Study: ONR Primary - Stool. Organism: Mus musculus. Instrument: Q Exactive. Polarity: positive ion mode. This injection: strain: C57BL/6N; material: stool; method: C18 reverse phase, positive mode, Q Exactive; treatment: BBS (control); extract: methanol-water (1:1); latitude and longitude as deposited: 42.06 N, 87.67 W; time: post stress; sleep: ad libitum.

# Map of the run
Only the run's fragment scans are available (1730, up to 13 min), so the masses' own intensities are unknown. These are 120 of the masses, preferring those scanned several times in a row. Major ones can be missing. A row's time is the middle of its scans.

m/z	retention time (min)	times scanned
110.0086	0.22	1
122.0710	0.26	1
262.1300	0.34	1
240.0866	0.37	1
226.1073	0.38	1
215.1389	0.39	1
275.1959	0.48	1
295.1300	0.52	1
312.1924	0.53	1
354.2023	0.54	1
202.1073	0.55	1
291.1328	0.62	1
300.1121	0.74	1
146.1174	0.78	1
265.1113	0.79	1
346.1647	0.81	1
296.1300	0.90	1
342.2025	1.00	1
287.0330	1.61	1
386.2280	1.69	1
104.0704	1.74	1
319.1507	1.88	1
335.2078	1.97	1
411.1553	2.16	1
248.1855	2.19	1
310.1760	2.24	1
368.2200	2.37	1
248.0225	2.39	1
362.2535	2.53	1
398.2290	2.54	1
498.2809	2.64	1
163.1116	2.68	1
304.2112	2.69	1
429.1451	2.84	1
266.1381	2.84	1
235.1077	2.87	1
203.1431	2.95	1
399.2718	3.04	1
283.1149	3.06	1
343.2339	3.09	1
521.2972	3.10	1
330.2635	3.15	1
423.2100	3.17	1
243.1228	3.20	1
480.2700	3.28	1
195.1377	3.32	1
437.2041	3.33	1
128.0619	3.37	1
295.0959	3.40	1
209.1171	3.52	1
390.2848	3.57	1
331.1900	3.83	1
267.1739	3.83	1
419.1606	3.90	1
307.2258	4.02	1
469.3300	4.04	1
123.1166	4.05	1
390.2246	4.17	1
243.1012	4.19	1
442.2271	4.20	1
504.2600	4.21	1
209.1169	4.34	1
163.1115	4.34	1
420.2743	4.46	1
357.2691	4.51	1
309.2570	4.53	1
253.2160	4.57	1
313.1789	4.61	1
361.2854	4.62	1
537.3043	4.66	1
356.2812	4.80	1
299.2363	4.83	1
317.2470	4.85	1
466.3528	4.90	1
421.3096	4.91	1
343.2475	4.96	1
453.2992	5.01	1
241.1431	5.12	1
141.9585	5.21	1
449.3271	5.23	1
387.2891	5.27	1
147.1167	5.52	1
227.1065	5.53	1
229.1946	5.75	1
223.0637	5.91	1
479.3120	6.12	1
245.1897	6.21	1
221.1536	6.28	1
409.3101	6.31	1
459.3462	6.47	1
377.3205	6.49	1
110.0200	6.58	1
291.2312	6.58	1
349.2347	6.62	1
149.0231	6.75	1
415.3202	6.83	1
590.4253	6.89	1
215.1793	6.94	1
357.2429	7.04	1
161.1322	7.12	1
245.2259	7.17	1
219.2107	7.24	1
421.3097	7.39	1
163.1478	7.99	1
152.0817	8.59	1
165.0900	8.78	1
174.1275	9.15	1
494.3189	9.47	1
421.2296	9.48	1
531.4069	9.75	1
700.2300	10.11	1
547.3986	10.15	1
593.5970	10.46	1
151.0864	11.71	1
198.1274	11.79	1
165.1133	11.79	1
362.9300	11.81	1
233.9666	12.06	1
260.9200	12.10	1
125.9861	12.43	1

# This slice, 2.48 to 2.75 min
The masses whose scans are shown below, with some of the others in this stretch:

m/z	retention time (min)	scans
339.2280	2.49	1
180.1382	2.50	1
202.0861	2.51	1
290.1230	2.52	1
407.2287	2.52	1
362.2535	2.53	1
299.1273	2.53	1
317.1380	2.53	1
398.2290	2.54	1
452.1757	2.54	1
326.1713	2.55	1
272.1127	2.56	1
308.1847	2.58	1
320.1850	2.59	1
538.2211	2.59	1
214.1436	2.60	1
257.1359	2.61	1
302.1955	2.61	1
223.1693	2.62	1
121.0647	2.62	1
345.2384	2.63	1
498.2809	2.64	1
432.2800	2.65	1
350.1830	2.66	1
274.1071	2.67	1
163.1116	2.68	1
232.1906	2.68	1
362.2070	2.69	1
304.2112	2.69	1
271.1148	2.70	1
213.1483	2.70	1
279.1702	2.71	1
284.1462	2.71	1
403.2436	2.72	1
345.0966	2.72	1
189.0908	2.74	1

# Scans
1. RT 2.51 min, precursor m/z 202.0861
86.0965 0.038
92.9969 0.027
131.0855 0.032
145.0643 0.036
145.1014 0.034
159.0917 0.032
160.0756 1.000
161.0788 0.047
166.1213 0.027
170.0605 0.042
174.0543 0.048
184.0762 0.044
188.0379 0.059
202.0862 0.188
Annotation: Ion formula probably C12H12NO2+. (p = 0.50).
Fragment ions:
- 202.0862 C12H12NO2+ (precursor)
- 184.0762 C12H10NO+ (H2O lost)
- 174.0543 C10H8NO2+ (C2H4 lost)
- 170.0605 C11H8NO+ (CH4O lost)
- 160.0756 C10H10NO+ (C2H2O lost)

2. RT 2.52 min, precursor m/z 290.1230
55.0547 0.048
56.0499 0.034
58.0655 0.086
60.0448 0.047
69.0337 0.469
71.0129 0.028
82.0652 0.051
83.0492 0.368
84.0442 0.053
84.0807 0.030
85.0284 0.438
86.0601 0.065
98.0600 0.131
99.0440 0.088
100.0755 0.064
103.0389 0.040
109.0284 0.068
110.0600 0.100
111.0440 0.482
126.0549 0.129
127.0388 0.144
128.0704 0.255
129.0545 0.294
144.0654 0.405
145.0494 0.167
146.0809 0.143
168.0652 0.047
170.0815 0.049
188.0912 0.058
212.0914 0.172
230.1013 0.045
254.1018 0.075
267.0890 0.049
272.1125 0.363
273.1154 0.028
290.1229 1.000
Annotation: Composition C12H20NO7+; not identified further. (p = 0.99).
Fragment ions:
- 290.1229 C12H20NO7+ (precursor)
- 272.1125 C12H18NO6+ (H2O lost)
- 254.1018 C12H16NO5+ (2 H2O lost)
- 230.1013 C10H16NO5+ (C2H4O2 lost)
- 212.0914 C10H14NO4+ (C2H6O3 lost)
- 188.0912 C8H14NO4+
- 170.0815 C8H12NO3+
- 168.0652 C8H10NO3+
- 146.0809 C6H12NO3+
- 145.0494 C6H9O4+
- 144.0654 C6H10NO3+
- 129.0545 C6H9O3+
- 128.0704 C6H10NO2+
- 127.0388 C6H7O3+
- 126.0549 C6H8NO2+
- 111.0440 C6H7O2+
- 110.0600 C6H8NO+
- 109.0284 C6H5O2+
- 103.0389 C4H7O3+
- 100.0755 C5H10NO+
- 99.0440 C5H7O2+
- 98.0600 C5H8NO+
- 86.0601 C4H8NO+
- 85.0284 C4H5O2+
- 84.0807 C5H10N+
- 84.0442 C4H6NO+
- 83.0492 C5H7O+
- 82.0652 C5H8N+
- 71.0129 C3H3O2+
- 69.0337 C4H5O+
- 60.0448 C2H6NO+
- 58.0655 C3H8N+
- 56.0499 C3H6N+
- 55.0547 C4H7+

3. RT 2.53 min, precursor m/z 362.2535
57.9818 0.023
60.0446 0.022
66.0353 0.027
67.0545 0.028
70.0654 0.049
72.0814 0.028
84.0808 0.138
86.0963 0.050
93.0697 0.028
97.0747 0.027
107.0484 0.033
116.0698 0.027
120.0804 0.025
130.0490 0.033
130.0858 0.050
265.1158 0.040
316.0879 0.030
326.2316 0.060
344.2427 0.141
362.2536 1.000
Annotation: Ion formula probably C18H36NO6+. (p = 0.54).
Fragment ions:
- 362.2536 C18H36NO6+ (precursor)
- 344.2427 C18H34NO5+ (H2O lost)
- 326.2316 C18H32NO4+ (2 H2O lost)
- 130.0858 C6H12NO2+
- 130.0490 C5H8NO3+
- 120.0804 C8H10N+
- 116.0698 C5H10NO2+
- 107.0484 C7H7O+
- 93.0697 C7H9+
- 86.0963 C5H12N+
- 84.0808 C5H10N+
- 72.0814 C4H10N+
- 70.0654 C4H8N+
- 67.0545 C5H7+
- 60.0446 C2H6NO+
Candidates for C18H35NO6 [M+H]+, with the chance of each:
- 0.08 Broussonetine F, O=C(CCCCO)CCCCCCCC(O)C1NC(CO)C(O)C1O
- 0.06 Broussonetine E, O=C(CCCO)CCCCCCCCC(O)C1NC(CO)C(O)C1O
- 0.86 not listed

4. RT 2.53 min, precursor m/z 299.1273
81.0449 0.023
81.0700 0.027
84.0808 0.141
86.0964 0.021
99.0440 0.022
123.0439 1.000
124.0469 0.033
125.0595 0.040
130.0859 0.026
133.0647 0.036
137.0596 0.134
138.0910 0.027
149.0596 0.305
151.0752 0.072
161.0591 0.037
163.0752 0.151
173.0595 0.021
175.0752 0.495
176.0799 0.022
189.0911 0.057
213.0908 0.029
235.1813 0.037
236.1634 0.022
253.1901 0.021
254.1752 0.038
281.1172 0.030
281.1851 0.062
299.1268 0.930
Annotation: Precursor ion composition C18H19O4+; no structure assigned.
Fragment ions:
- 299.1268 C18H19O4+ (precursor)
- 189.0911 C12H13O2+
- 175.0752 C11H11O2+
- 163.0752 C10H11O2+
- 151.0752 C9H11O2+
- 149.0596 C9H9O2+
- 137.0596 C8H9O2+
- 123.0439 C7H7O2+

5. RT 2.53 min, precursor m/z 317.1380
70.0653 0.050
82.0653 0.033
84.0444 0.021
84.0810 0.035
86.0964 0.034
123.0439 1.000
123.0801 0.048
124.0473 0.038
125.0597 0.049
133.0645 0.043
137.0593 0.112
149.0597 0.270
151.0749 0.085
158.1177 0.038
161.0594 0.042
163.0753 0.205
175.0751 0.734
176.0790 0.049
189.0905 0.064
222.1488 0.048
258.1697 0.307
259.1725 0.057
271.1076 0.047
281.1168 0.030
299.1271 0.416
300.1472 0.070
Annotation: Ion formula probably C18H21O5+. (p = 0.65).
Fragment ions:
- 299.1271 C18H19O4+ (H2O lost)
- 189.0905 C12H13O2+
- 175.0751 C11H11O2+
- 163.0753 C10H11O2+
- 161.0594 C10H9O2+
- 151.0749 C9H11O2+
- 149.0597 C9H9O2+
- 137.0593 C8H9O2+
- 133.0645 C9H9O+
- 125.0597 C7H9O2+
- 123.0801 C8H11O+
- 123.0439 C7H7O2+

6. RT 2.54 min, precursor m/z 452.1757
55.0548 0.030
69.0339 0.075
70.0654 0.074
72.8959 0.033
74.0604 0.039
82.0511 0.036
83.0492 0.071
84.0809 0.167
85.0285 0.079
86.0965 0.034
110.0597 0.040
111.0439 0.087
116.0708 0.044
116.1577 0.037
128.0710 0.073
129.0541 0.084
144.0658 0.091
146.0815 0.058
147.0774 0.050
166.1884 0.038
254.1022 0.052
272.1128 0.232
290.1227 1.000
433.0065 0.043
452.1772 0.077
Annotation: Composition C18H30NO12+; not identified further. (p = 0.94).
Fragment ions:
- 452.1772 C18H30NO12+ (precursor)
- 290.1227 C12H20NO7+
- 272.1128 C12H18NO6+
- 254.1022 C12H16NO5+
- 146.0815 C6H12NO3+
- 144.0658 C6H10NO3+
- 129.0541 C6H9O3+
- 128.0710 C6H10NO2+
- 116.0708 C5H10NO2+
- 111.0439 C6H7O2+
- 85.0285 C4H5O2+
- 84.0809 C5H10N+
- 83.0492 C5H7O+
- 70.0654 C4H8N+
- 69.0339 C4H5O+

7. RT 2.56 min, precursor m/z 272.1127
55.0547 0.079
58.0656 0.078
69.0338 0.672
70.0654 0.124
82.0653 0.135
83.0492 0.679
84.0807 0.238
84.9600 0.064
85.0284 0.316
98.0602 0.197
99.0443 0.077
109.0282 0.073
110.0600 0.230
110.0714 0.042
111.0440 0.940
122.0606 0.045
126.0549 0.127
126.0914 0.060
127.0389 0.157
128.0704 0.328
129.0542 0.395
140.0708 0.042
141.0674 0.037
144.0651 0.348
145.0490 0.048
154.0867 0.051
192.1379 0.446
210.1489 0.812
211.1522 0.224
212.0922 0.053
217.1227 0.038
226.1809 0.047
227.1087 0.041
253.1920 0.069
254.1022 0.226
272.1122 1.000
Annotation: Composition C12H18NO6+; not identified further. (p = 0.98).
Fragment ions:
- 272.1122 C12H18NO6+ (precursor)
- 254.1022 C12H16NO5+ (H2O lost)
- 212.0922 C10H14NO4+ (C2H4O2 lost)
- 154.0867 C8H12NO2+
- 145.0490 C6H9O4+
- 144.0651 C6H10NO3+
- 140.0708 C7H10NO2+
- 129.0542 C6H9O3+
- 128.0704 C6H10NO2+
- 127.0389 C6H7O3+
- 126.0914 C7H12NO+
- 126.0549 C6H8NO2+
- 122.0606 C7H8NO+
- 111.0440 C6H7O2+
- 110.0600 C6H8NO+
- 109.0282 C6H5O2+
- 99.0443 C5H7O2+
- 98.0602 C5H8NO+
- 85.0284 C4H5O2+
- 84.0807 C5H10N+
- 83.0492 C5H7O+
- 82.0653 C5H8N+
- 70.0654 C4H8N+
- 69.0338 C4H5O+
- 58.0656 C3H8N+
- 55.0547 C4H7+

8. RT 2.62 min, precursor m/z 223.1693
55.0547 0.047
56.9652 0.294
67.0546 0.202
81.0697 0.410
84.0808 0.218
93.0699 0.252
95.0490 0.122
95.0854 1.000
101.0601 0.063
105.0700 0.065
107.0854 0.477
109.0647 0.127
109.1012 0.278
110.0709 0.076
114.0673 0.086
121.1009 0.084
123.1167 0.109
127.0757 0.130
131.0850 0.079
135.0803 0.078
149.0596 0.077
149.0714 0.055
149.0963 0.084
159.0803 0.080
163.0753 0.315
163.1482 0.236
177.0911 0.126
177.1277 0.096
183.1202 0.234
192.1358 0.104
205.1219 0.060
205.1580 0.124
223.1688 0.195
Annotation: Neutral losses: H2O to 205.1580, C2H4O2 to 163.1482. By mass alone: 163.1482 C12H19+, 149.0963 C10H13O+, 135.0803 C9H11O+, 127.0757 C7H11O2+, 123.1167 C9H15+, 121.1009 C9H13+, 109.1012 C8H13+, 109.0647 C7H9O+, 107.0854 C8H11+, 105.0700 C8H9+, 101.0601 C5H9O2+, 95.0854 C7H11+, 95.0490 C6H7O+, 93.0699 C7H9+, 81.0697 C6H9+, 67.0546 C5H7+.

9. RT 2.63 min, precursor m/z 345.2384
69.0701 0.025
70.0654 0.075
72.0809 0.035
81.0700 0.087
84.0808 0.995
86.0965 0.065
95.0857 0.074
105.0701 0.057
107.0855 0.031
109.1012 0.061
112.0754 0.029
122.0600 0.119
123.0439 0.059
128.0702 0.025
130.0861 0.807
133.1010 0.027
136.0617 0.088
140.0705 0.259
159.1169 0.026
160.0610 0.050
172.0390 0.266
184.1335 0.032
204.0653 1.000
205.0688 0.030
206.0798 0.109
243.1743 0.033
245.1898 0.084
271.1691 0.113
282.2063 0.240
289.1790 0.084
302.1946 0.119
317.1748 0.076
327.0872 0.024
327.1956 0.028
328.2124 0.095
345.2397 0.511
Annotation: Ion C17H33N2O5+, likely [M+H]+ of C17H32N2O5; structure open. A better scan would help confirm this. (p = 0.77).
Fragment ions:
- 345.2397 C17H33N2O5+ (precursor)
- 328.2124 C17H30NO5+ (NH3 lost)
- 282.2063 C16H28NO3+ (CH5NO2 lost)
- 160.0610 C6H10NO4+
- 140.0705 C7H10NO2+
- 130.0861 C6H12NO2+
- 123.0439 C7H7O2+
- 122.0600 C7H8NO+
- 109.1012 C8H13+
- 105.0701 C8H9+
- 95.0857 C7H11+
- 86.0965 C5H12N+
- 84.0808 C5H10N+
- 81.0700 C6H9+
- 70.0654 C4H8N+
Candidates for C17H32N2O5 [M+H]+, with the chance of each:
- 0.11 NCCCCC(NC(=O)CCCCCCCCCC(=O)O)C(=O)O (in silico)
- 0.03 NC(CCCCNC(=O)CCCCCCCCCC(=O)O)C(=O)O (in silico)
- 0.86 not listed

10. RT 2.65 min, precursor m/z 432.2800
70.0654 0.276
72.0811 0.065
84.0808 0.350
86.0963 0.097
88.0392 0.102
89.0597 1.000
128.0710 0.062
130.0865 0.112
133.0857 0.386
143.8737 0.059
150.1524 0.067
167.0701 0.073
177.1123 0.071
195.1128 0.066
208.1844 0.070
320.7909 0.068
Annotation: Composition C18H42NO10+; not identified further. (p = 0.91). Class: Organooxygen compounds.
Fragment ions:
- 177.1123 C8H17O4+
- 167.0701 C9H11O3+
- 133.0857 C6H13O3+
- 89.0597 C4H9O2+

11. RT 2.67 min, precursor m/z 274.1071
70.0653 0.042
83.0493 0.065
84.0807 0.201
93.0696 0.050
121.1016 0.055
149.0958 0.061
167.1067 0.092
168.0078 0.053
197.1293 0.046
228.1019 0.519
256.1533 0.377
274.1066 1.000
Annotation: Composition C15H16NO4+; not identified further. (p = 0.99).
Fragment ions:
- 274.1066 C15H16NO4+ (precursor)
- 228.1019 C14H14NO2+ (CH2O2 lost)
- 149.0958 C10H13O+
- 121.1016 C9H13+
- 93.0696 C7H9+
- 84.0807 C5H10N+
- 83.0493 C5H7O+
- 70.0653 C4H8N+
Candidates for C15H15NO4 [M+H]+, with the chance of each:
- 0.08 2-[(1,4-dioxonaphthalen-2-yl)amino]-3-methylbutanoic acid, CC(C)C(NC1=CC(=O)c2ccccc2C1=O)C(=O)O
- 0.04 Cc1cc(O)cc(=O)n1C(Cc1ccccc1)C(=O)O
- 0.88 not listed

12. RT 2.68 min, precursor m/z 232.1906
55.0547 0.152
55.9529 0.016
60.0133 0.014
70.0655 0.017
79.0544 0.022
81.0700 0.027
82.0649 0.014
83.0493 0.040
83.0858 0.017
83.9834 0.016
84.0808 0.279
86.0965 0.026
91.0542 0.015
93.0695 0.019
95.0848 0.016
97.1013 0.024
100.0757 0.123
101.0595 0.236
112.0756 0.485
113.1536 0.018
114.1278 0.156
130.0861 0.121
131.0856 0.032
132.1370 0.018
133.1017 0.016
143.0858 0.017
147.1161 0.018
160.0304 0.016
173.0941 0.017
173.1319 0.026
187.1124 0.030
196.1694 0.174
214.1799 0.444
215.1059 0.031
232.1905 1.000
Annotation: Ion C12H26NO3+, likely [M+H]+ of C12H25NO3; structure open. (p = 0.98).
Fragment ions:
- 232.1905 C12H26NO3+ (precursor)
- 214.1799 C12H24NO2+ (H2O lost)
- 196.1694 C12H22NO+ (2 H2O lost)
- 130.0861 C6H12NO2+
- 114.1278 C7H16N+
- 112.0756 C6H10NO+
- 101.0595 C5H9O2+
- 100.0757 C5H10NO+
- 97.1013 C7H13+
- 86.0965 C5H12N+
- 84.0808 C5H10N+
- 83.0493 C5H7O+
- 81.0700 C6H9+
- 79.0544 C6H7+
- 55.0547 C4H7+

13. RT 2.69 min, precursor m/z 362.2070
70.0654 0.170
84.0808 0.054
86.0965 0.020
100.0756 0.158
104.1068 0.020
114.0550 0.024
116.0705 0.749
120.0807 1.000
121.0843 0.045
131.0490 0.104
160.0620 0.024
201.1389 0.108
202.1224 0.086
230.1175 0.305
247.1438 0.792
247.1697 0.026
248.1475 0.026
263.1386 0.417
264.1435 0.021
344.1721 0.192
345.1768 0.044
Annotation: Ion C19H28N3O4+, likely [M+H]+ of C19H27N3O4; structure open. (p = 0.98). Class: Carboxylic acids and derivatives.
Fragment ions:
- 344.1721 C19H24N2O4+•
- 263.1386 C14H19N2O3+ (C5H9NO lost)
- 247.1438 C14H19N2O2+
- 230.1175 C14H16NO2+
- 202.1224 C13H16NO+
- 201.1389 C13H17N2+
- 131.0490 C9H7O+
- 120.0807 C8H10N+
- 116.0705 C5H10NO2+
- 100.0756 C5H10NO+
- 84.0808 C5H10N+
- 70.0654 C4H8N+
Candidates for C19H27N3O4 [M+H]+, with the chance of each:
- 0.17 NCCCCC(=O)NC(Cc1ccccc1)C(=O)N1CCCC1C(=O)O (in silico)
- 0.04 Val-Phe-Pro, CC(C)C(N)C(=O)NC(Cc1ccccc1)C(=O)N1CCCC1C(=O)O
- 0.79 not listed

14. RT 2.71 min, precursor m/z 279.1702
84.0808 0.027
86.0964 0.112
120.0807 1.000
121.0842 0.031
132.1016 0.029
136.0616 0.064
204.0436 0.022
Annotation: Putatively H-Phe-Leu-OH (C15H22N2O3, [M+H]+): CC(C)CC(NC(=O)C(N)Cc1ccccc1)C(=O)O The isomer Phenylalanylisoleucine (CCC(C)C(NC(=O)C(N)Cc1ccccc1)C(=O)O) fits about as well. Belongs to Carboxylic acids and derivatives.
Fragment ions:
- 132.1016 C6H14NO2+
- 120.0807 C8H10N+
- 86.0964 C5H12N+
- 84.0808 C5H10N+

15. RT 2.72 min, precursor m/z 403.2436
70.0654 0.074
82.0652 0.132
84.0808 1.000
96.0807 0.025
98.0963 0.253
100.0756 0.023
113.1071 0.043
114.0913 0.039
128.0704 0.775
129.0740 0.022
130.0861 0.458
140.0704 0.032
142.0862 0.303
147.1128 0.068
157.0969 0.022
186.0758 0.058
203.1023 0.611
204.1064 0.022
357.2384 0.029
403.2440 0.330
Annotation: Level 4: C19H34N2O7 | [M+H]+.
Fragment ions:
- 403.2440 C19H35N2O7+ (precursor)
- 203.1023 C8H15N2O4+
- 186.0758 C8H12NO4+
- 147.1128 C6H15N2O2+
- 142.0862 C7H12NO2+
- 130.0861 C6H12NO2+
- 128.0704 C6H10NO2+
- 113.1071 C6H13N2+
- 98.0963 C6H12N+
- 84.0808 C5H10N+
- 82.0652 C5H8N+
- 70.0654 C4H8N+

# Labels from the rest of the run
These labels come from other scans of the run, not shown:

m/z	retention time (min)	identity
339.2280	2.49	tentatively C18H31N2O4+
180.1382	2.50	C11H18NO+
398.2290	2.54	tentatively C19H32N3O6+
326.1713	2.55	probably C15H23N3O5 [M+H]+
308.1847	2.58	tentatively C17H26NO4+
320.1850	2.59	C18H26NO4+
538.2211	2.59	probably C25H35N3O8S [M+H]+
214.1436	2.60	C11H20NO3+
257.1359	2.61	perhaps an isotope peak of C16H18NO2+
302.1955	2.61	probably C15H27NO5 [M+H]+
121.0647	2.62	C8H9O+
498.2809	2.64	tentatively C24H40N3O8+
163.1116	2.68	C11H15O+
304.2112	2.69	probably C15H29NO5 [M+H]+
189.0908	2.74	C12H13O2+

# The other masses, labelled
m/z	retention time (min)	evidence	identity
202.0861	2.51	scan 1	tentatively C12H12NO2+
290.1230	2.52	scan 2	C12H20NO7+
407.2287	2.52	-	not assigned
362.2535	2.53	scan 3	tentatively C18H36NO6+
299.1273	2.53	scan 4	C18H19O4+
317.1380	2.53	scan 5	tentatively C18H21O5+
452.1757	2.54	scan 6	C18H30NO12+
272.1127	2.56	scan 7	C12H18NO6+
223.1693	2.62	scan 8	not assigned
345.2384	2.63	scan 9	probably C17H32N2O5 [M+H]+
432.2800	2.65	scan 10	C18H42NO10+
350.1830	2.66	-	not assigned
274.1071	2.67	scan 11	C15H16NO4+
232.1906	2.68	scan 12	probably C12H25NO3 [M+H]+
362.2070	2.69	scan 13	probably C19H27N3O4 [M+H]+
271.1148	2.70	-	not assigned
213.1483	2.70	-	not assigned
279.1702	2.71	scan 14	putatively H-Phe-Leu-OH or an isomer, C15H22N2O3 [M+H]+
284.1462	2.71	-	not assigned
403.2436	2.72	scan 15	probably C19H34N2O7 [M+H]+
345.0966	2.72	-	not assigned